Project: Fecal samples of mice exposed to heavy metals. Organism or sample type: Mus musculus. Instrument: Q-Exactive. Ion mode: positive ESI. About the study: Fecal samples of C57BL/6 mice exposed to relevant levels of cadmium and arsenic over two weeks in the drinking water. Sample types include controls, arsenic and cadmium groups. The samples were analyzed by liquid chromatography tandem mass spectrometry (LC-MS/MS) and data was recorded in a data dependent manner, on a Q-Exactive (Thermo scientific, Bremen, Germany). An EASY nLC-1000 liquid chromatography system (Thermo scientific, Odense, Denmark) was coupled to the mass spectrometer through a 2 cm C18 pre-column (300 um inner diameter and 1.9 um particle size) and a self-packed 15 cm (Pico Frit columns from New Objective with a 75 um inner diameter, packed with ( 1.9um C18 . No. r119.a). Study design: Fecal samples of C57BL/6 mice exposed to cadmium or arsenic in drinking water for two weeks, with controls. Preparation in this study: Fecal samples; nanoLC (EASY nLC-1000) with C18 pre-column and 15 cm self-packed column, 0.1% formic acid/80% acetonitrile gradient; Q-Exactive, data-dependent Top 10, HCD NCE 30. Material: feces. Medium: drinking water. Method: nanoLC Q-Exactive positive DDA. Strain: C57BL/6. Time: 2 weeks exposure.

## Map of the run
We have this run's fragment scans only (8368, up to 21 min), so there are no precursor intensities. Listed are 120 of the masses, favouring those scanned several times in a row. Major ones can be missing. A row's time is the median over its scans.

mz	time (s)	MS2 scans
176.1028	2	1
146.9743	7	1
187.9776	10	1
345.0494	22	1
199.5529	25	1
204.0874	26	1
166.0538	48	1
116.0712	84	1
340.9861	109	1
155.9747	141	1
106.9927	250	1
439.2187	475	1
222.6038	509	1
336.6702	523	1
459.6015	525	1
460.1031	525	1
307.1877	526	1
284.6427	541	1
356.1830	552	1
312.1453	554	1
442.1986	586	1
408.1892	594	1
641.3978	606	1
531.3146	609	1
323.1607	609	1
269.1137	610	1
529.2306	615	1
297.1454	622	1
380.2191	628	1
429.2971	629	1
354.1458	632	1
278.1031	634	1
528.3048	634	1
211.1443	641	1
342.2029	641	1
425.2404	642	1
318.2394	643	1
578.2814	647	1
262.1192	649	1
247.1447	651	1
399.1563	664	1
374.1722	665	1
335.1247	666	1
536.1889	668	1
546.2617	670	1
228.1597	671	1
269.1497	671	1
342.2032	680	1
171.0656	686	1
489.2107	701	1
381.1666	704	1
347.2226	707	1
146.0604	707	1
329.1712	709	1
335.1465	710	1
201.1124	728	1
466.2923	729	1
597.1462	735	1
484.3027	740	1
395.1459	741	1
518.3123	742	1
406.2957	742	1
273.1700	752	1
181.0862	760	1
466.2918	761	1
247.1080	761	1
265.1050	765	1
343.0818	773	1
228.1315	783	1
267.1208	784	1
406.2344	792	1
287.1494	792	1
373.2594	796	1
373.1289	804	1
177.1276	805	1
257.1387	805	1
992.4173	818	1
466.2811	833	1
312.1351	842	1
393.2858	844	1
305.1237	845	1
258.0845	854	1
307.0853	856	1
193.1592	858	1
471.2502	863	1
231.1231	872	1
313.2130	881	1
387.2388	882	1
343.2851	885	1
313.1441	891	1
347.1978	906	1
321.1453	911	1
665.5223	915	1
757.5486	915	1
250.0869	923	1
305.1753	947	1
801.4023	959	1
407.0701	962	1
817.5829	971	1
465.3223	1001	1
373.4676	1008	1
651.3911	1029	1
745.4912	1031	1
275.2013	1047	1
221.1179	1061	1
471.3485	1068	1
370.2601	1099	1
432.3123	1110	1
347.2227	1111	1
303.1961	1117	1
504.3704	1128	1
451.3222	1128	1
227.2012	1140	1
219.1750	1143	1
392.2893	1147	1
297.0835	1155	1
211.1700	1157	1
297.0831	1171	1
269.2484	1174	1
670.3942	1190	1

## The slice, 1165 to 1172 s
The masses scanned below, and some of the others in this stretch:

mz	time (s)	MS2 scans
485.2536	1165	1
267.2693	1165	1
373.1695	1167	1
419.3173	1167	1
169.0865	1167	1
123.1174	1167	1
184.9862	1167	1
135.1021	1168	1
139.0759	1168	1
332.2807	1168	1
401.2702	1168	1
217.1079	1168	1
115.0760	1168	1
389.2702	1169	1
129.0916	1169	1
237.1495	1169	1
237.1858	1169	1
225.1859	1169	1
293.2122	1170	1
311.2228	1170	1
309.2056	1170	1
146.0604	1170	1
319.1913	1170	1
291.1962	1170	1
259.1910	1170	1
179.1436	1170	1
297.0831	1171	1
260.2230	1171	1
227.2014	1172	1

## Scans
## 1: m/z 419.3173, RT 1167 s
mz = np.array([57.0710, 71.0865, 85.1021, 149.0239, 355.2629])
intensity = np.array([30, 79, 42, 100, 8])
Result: Precursor ion composition C26H43O4+; no structure assigned.
Peaks: 149.0239: C8H5O3+; 85.1021: C6H13+; 71.0865: C5H11+; 57.0710: C4H9+

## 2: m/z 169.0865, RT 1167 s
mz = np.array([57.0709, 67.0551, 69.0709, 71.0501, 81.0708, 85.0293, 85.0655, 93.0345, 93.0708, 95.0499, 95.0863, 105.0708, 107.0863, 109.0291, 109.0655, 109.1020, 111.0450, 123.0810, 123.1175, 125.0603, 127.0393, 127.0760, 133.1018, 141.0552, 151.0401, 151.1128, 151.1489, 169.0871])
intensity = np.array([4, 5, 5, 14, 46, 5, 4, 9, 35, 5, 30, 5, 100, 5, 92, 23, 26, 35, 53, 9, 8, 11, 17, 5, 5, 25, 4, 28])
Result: C9H13O3+; most likely C9H12O3 as [M+H]+. No structure assigned. Confidence 0.78.
Peaks: 169.0871: C9H13O3+ precursor; 141.0552: C7H9O3+; 127.0760: C7H11O2+; 127.0393: C6H7O3+; 125.0603: C7H9O2+; 123.0810: C8H11O+; 111.0450: C6H7O2+; 109.0655: C7H9O+; 109.0291: C6H5O2+; 107.0863: C8H11+; 105.0708: C8H9+; 95.0863: C7H11+; 95.0499: C6H7O+; 93.0708: C7H9+; 93.0345: C6H5O+; 85.0655: C5H9O+; 85.0293: C4H5O2+; 81.0708: C6H9+; 71.0501: C4H7O+; 69.0709: C5H9+; 67.0551: C5H7+; 57.0709: C4H9+

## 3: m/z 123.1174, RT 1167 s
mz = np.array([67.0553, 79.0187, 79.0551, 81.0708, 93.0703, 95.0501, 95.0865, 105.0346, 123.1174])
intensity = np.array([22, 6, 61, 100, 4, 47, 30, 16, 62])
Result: The ion is C9H15+. Confidence 1.00.
Peaks: 123.1174: C9H15+ precursor; 95.0865: C7H11+; 81.0708: C6H9+; 79.0551: C6H7+; 67.0553: C5H7+

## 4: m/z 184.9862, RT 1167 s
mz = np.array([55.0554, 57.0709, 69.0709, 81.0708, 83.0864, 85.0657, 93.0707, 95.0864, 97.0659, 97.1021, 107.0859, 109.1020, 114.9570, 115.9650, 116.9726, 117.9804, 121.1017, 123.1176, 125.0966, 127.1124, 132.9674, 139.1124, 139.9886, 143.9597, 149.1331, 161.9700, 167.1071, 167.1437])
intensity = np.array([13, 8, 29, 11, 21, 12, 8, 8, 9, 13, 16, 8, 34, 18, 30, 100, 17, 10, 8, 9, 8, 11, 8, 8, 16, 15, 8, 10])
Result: No confident formula. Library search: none.

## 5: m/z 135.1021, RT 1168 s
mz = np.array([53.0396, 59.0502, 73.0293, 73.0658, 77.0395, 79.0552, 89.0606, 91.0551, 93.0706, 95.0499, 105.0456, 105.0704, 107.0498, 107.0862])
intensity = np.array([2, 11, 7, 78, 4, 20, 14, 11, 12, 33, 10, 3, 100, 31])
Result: The ion is C6H15O3+.

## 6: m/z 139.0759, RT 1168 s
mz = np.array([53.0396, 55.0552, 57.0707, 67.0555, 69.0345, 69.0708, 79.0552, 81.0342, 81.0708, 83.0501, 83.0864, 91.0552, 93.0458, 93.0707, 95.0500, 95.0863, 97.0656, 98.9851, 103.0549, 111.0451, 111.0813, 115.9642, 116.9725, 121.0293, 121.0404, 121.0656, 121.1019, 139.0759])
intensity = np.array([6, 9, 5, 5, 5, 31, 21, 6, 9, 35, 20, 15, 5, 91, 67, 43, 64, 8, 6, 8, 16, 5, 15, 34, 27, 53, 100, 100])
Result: The ion is C8H11O2+. Confidence 1.00.
Peaks: 139.0759: C8H11O2+ precursor; 121.0656: C8H9O+; 111.0813: C7H11O+; 111.0451: C6H7O2+; 103.0549: C8H7+; 97.0656: C6H9O+; 95.0863: C7H11+; 95.0500: C6H7O+; 93.0707: C7H9+; 91.0552: C7H7+; 83.0864: C6H11+; 83.0501: C5H7O+; 81.0708: C6H9+; 81.0342: C5H5O+; 79.0552: C6H7+; 69.0708: C5H9+; 69.0345: C4H5O+; 67.0555: C5H7+; 57.0707: C4H9+; 55.0552: C4H7+; 53.0396: C4H5+

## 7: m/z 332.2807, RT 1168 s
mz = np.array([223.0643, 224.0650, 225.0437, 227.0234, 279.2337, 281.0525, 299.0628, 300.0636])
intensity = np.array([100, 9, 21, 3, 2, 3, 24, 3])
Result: Reads as siloxane background ion. Confidence 0.95.

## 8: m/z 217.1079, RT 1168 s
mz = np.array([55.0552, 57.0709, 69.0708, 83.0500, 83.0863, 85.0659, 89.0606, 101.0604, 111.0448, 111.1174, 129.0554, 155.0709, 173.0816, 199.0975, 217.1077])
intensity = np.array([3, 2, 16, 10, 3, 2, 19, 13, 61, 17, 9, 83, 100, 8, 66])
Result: The ion is C10H17O5+. Confidence 0.93.
Peaks: 217.1077: C10H17O5+ precursor; 199.0975: C10H15O4+; 173.0816: C8H13O4+; 155.0709: C8H11O3+; 129.0554: C6H9O3+; 111.1174: C8H15+; 111.0448: C6H7O2+; 101.0604: C5H9O2+; 89.0606: C4H9O2+; 83.0500: C5H7O+; 69.0708: C5H9+

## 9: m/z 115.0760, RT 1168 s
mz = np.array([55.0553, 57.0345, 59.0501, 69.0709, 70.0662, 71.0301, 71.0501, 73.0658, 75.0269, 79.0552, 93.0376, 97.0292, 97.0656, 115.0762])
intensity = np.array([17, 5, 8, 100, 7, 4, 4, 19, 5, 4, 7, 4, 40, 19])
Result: C6H11O2+; most likely C6H10O2 as [M+H]+. No structure assigned. Confidence 0.99. Likely class: Lactones.
Peaks: 115.0762: C6H11O2+ precursor; 97.0656: C6H9O+; 73.0658: C4H9O+; 69.0709: C5H9+; 59.0501: C3H7O+; 57.0345: C3H5O+; 55.0553: C4H7+

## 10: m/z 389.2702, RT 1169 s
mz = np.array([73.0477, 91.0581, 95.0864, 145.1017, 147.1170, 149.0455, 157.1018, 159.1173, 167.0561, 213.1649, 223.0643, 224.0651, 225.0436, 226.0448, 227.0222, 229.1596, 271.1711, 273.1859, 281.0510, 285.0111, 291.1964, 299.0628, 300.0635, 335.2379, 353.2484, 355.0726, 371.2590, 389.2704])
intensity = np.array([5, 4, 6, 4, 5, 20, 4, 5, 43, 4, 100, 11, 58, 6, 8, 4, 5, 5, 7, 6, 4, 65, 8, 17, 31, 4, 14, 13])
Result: Reads as siloxane background ion. Confidence 0.95.

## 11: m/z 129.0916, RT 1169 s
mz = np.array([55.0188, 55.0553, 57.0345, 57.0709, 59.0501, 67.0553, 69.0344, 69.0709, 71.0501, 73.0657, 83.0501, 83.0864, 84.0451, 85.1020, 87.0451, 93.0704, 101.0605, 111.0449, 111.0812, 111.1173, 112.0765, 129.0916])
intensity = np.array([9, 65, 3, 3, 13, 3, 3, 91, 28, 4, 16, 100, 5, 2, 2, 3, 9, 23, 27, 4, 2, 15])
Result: C7H13O2+; most likely C7H12O2 as [M+H]+. No structure assigned. Confidence 0.90.
Peaks: 129.0916: C7H13O2+ precursor; 111.0812: C7H11O+; 101.0605: C5H9O2+; 83.0864: C6H11+; 83.0501: C5H7O+; 73.0657: C4H9O+; 71.0501: C4H7O+; 69.0709: C5H9+; 59.0501: C3H7O+; 55.0553: C4H7+; 55.0188: C3H3O+

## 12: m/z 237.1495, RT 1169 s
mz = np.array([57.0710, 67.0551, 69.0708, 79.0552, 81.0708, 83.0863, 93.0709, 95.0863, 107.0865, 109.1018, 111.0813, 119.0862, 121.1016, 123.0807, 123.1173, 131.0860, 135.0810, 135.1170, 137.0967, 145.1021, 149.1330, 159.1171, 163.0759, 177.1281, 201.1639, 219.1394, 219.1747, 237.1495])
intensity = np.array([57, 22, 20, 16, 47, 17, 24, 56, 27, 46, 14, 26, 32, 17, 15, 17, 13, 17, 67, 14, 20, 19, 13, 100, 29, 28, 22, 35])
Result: C14H21O3+; most likely C14H20O3 as [M+H]+. No structure assigned. Confidence 0.71.
Peaks: 237.1495: C14H21O3+ precursor; 219.1394: C14H19O2+; 177.1281: C12H17O+; 163.0759: C10H11O2+; 159.1171: C12H15+; 149.1330: C11H17+; 145.1021: C11H13+; 137.0967: C9H13O+; 135.1170: C10H15+; 135.0810: C9H11O+; 131.0860: C10H11+; 123.1173: C9H15+; 123.0807: C8H11O+; 121.1016: C9H13+; 119.0862: C9H11+; 111.0813: C7H11O+; 109.1018: C8H13+; 107.0865: C8H11+; 95.0863: C7H11+; 93.0709: C7H9+; 83.0863: C6H11+; 81.0708: C6H9+; 79.0552: C6H7+; 69.0708: C5H9+; 67.0551: C5H7+; 57.0710: C4H9+
Ranked candidates for C14H20O3 [M+H]+: 12% CC(=O)C=C(C)C12OOC(C=C1C)CC2(C)C; 6% CC(=O)C=C(C)C12OC1(C)C1OC1CC2(C)C; 82% something else

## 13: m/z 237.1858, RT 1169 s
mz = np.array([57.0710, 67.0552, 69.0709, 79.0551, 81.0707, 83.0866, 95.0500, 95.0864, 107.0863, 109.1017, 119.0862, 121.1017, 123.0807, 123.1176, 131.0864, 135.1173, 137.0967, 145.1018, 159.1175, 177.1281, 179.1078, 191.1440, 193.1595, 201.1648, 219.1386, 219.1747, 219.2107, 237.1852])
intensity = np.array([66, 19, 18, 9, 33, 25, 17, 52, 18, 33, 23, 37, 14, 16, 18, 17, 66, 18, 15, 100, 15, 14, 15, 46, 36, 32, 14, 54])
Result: The ion is C15H25O2+. Confidence 1.00.
Peaks: 237.1852: C15H25O2+ precursor; 219.1747: C15H23O+; 201.1648: C15H21+; 193.1595: C13H21O+; 191.1440: C13H19O+; 179.1078: C11H15O2+; 177.1281: C12H17O+; 159.1175: C12H15+; 137.0967: C9H13O+; 135.1173: C10H15+; 123.1176: C9H15+; 123.0807: C8H11O+; 121.1017: C9H13+; 119.0862: C9H11+; 109.1017: C8H13+; 107.0863: C8H11+; 95.0864: C7H11+; 95.0500: C6H7O+; 83.0866: C6H11+; 81.0707: C6H9+; 79.0551: C6H7+; 69.0709: C5H9+; 67.0552: C5H7+; 57.0710: C4H9+

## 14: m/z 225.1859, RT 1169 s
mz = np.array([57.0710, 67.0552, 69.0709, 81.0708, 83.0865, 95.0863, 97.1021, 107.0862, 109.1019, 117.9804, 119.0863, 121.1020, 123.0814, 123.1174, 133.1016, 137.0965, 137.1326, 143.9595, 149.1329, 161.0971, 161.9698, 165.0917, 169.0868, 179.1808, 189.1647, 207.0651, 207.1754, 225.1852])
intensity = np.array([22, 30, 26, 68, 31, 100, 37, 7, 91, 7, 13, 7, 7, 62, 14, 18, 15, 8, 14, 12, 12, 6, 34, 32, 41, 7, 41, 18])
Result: The ion is C14H25O2+. Confidence 1.00.
Peaks: 225.1852: C14H25O2+ precursor; 207.1754: C14H23O+; 189.1647: C14H21+; 179.1808: C13H23+; 149.1329: C11H17+; 137.1326: C10H17+; 137.0965: C9H13O+; 123.1174: C9H15+; 123.0814: C8H11O+; 121.1020: C9H13+; 119.0863: C9H11+; 109.1019: C8H13+; 107.0862: C8H11+; 97.1021: C7H13+; 95.0863: C7H11+; 83.0865: C6H11+; 81.0708: C6H9+; 69.0709: C5H9+; 67.0552: C5H7+; 57.0710: C4H9+

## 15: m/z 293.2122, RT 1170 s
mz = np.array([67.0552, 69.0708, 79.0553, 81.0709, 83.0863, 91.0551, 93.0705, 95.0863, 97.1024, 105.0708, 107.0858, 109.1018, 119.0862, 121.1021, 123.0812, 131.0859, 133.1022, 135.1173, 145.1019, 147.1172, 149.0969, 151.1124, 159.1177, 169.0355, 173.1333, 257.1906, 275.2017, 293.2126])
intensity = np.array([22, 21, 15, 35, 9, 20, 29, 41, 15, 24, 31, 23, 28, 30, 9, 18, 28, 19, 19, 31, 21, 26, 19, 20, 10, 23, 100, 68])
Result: The ion is C18H29O3+. Confidence 1.00. Likely class: Fatty Acyls.
Peaks: 293.2126: C18H29O3+ precursor; 275.2017: C18H27O2+; 257.1906: C18H25O+; 173.1333: C13H17+; 159.1177: C12H15+; 151.1124: C10H15O+; 149.0969: C10H13O+; 147.1172: C11H15+; 145.1019: C11H13+; 135.1173: C10H15+; 133.1022: C10H13+; 131.0859: C10H11+; 123.0812: C8H11O+; 121.1021: C9H13+; 119.0862: C9H11+; 109.1018: C8H13+; 107.0858: C8H11+; 105.0708: C8H9+; 97.1024: C7H13+; 95.0863: C7H11+; 93.0705: C7H9+; 91.0551: C7H7+; 83.0863: C6H11+; 81.0709: C6H9+; 79.0553: C6H7+; 69.0708: C5H9+; 67.0552: C5H7+

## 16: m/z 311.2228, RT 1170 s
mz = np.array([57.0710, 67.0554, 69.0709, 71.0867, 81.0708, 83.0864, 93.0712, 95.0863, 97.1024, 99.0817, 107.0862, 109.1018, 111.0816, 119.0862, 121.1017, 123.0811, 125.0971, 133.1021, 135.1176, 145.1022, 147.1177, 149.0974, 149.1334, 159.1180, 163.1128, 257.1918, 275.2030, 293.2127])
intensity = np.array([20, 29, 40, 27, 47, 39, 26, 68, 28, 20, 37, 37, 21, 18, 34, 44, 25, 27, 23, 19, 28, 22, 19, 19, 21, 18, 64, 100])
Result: The ion is C18H31O4+. Confidence 1.00.
Peaks: 293.2127: C18H29O3+; 275.2030: C18H27O2+; 257.1918: C18H25O+; 163.1128: C11H15O+; 159.1180: C12H15+; 149.1334: C11H17+; 149.0974: C10H13O+; 147.1177: C11H15+; 145.1022: C11H13+; 135.1176: C10H15+; 133.1021: C10H13+; 125.0971: C8H13O+; 123.0811: C8H11O+; 121.1017: C9H13+; 119.0862: C9H11+; 111.0816: C7H11O+; 109.1018: C8H13+; 107.0862: C8H11+; 99.0817: C6H11O+; 97.1024: C7H13+; 95.0863: C7H11+; 93.0712: C7H9+; 83.0864: C6H11+; 81.0708: C6H9+; 71.0867: C5H11+; 69.0709: C5H9+; 67.0554: C5H7+; 57.0710: C4H9+

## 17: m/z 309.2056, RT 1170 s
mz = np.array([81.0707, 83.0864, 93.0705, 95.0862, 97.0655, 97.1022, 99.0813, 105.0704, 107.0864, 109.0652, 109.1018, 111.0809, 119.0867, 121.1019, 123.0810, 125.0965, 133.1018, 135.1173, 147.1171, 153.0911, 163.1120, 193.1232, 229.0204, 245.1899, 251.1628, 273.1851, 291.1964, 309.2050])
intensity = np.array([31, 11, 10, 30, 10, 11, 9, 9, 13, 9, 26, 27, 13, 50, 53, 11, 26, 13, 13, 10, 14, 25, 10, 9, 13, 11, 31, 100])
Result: Losses from the precursor: H2O to 291.1964, 2 H2O to 273.1851, CH2O2 + H2O to 245.1899. Formula candidates: C18H29O4+ 0.88. Assuming C18H29O4+: peaks explained: 291.1964 C18H27O3+, 193.1232 C12H17O2+, 163.1120 C11H15O+, 153.0911 C9H13O2+, 147.1171 C11H15+, 135.1173 C10H15+, 133.1018 C10H13+, 125.0965 C8H13O+, 123.0810 C8H11O+, 121.1019 C9H13+, 119.0867 C9H11+, 111.0809 C7H11O+, 109.1018 C8H13+, 109.0652 C7H9O+, 107.0864 C8H11+, 105.0704 C8H9+, 99.0813 C6H11O+, 97.1022 C7H13+, 97.0655 C6H9O+, 95.0862 C7H11+, 93.0705 C7H9+, 83.0864 C6H11+, 81.0707 C6H9+. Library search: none. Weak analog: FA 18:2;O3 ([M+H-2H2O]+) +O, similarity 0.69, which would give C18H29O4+.

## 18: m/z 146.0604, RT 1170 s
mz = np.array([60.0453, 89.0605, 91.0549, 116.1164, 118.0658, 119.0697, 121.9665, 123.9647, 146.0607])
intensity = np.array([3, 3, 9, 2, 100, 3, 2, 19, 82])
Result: The ion is C9H8NO+. Confidence 1.00.
Peaks: 146.0607: C9H8NO+ precursor; 118.0658: C8H8N+; 91.0549: C7H7+

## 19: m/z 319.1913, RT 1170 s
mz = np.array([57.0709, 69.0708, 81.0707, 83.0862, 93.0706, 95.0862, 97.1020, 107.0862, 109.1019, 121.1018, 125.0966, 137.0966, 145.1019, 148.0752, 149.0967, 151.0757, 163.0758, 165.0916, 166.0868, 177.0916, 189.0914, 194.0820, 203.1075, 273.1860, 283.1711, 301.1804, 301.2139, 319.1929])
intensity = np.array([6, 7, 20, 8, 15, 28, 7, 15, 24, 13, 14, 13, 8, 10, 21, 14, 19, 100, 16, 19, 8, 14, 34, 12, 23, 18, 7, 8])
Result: The ion is C19H27O4+. Confidence 1.00.
Peaks: 319.1929: C19H27O4+ precursor; 301.1804: C19H25O3+; 283.1711: C19H23O2+; 273.1860: C18H25O2+; 203.1075: C13H15O2+; 189.0914: C12H13O2+; 177.0916: C11H13O2+; 165.0916: C10H13O2+; 163.0758: C10H11O2+; 151.0757: C9H11O2+; 149.0967: C10H13O+; 145.1019: C11H13+; 137.0966: C9H13O+; 125.0966: C8H13O+; 121.1018: C9H13+; 109.1019: C8H13+; 107.0862: C8H11+; 97.1020: C7H13+; 95.0862: C7H11+; 93.0706: C7H9+; 83.0862: C6H11+; 81.0707: C6H9+; 69.0708: C5H9+; 57.0709: C4H9+

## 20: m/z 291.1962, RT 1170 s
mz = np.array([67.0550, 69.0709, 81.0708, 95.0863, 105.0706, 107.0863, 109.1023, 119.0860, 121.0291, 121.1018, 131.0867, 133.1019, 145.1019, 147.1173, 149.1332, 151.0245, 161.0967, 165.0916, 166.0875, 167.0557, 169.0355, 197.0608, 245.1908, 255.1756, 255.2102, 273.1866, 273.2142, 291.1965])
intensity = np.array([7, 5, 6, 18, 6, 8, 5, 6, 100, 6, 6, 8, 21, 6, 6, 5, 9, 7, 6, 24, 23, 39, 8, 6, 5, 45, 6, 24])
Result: The ion is C18H27O3+. Confidence 0.99.
Peaks: 291.1965: C18H27O3+ precursor; 273.1866: C18H25O2+; 255.1756: C18H23O+; 245.1908: C17H25O+; 165.0916: C10H13O2+; 161.0967: C11H13O+; 149.1332: C11H17+; 147.1173: C11H15+; 145.1019: C11H13+; 133.1019: C10H13+; 131.0867: C10H11+; 121.1018: C9H13+; 121.0291: C7H5O2+; 119.0860: C9H11+; 109.1023: C8H13+; 107.0863: C8H11+; 105.0706: C8H9+; 95.0863: C7H11+; 81.0708: C6H9+; 69.0709: C5H9+; 67.0550: C5H7+

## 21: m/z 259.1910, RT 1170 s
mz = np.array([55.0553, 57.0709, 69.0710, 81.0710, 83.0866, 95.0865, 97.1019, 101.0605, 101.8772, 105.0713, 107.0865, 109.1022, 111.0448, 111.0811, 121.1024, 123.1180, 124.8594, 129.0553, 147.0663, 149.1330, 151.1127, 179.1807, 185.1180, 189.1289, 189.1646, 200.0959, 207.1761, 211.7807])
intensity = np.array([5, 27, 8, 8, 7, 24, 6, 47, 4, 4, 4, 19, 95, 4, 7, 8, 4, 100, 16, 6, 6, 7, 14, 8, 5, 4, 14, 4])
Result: [M+H]+ of C14H26O4; probably Mono(2-ethylhexyl) adipate, CCCCC(CC)COC(=O)CCCCC(=O)O or a near isomer. Confidence 0.77. Likely class: Fatty Acyls.
Peaks: 189.1289: C13H17O+; 185.1180: C10H17O3+; 179.1807: C13H23+; 149.1330: C11H17+; 147.0663: C6H11O4+; 129.0553: C6H9O3+; 123.1180: C9H15+; 121.1024: C9H13+; 111.0811: C7H11O+; 111.0448: C6H7O2+; 109.1022: C8H13+; 101.0605: C5H9O2+; 97.1019: C7H13+; 95.0865: C7H11+; 83.0866: C6H11+; 81.0710: C6H9+; 69.0710: C5H9+; 57.0709: C4H9+; 55.0553: C4H7+
Ranked candidates for C14H26O4 [M+H]+: 38% Mono(2-ethylhexyl) adipate, CCCCC(CC)COC(=O)CCCCC(=O)O; 4% Diisobutyl adipate, CC(C)COC(=O)CCCCC(=O)OCC(C)C; 58% something else

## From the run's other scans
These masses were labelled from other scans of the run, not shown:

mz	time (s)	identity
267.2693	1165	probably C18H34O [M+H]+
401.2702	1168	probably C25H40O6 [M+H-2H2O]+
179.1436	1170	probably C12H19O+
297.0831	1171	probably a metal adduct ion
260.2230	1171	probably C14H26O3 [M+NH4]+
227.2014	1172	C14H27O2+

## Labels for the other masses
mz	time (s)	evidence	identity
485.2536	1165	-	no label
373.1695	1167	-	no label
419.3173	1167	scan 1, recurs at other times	C26H43O4+ (perhaps background, or a peak's tail)
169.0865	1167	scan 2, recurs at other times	probably C9H12O3 [M+H]+ (perhaps background, or a peak's tail)
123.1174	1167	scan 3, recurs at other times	C9H15+ (perhaps background, or a peak's tail)
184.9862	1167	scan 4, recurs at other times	no label (perhaps background, or a peak's tail)
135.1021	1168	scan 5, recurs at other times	probably C6H15O3+ (perhaps background, or a peak's tail)
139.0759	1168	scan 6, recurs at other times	C8H11O2+ (perhaps background, or a peak's tail)
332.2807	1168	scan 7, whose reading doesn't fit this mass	no label
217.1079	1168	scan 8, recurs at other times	C10H17O5+ (perhaps background, or a peak's tail)
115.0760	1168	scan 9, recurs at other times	probably C6H10O2 [M+H]+ (perhaps background, or a peak's tail)
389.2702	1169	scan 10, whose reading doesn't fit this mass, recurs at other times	no label (perhaps background, or a peak's tail)
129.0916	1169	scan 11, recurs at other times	probably C7H12O2 [M+H]+ (perhaps background, or a peak's tail)
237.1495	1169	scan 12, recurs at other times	probably C14H20O3 [M+H]+ (perhaps background, or a peak's tail)
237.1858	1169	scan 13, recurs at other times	C15H25O2+ (perhaps background, or a peak's tail)
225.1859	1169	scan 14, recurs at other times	C14H25O2+ (perhaps background, or a peak's tail)
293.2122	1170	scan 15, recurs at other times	C18H29O3+ (perhaps background, or a peak's tail)
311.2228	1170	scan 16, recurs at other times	C18H31O4+ (perhaps background, or a peak's tail)
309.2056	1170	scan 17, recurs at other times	no label (perhaps background, or a peak's tail)
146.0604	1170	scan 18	C9H8NO+
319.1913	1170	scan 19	C19H27O4+
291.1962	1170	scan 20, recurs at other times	C18H27O3+ (perhaps background, or a peak's tail)
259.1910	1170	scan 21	likely Mono(2-ethylhexyl) adipate or an isomer, C14H26O4 [M+H]+, usually a lab contaminant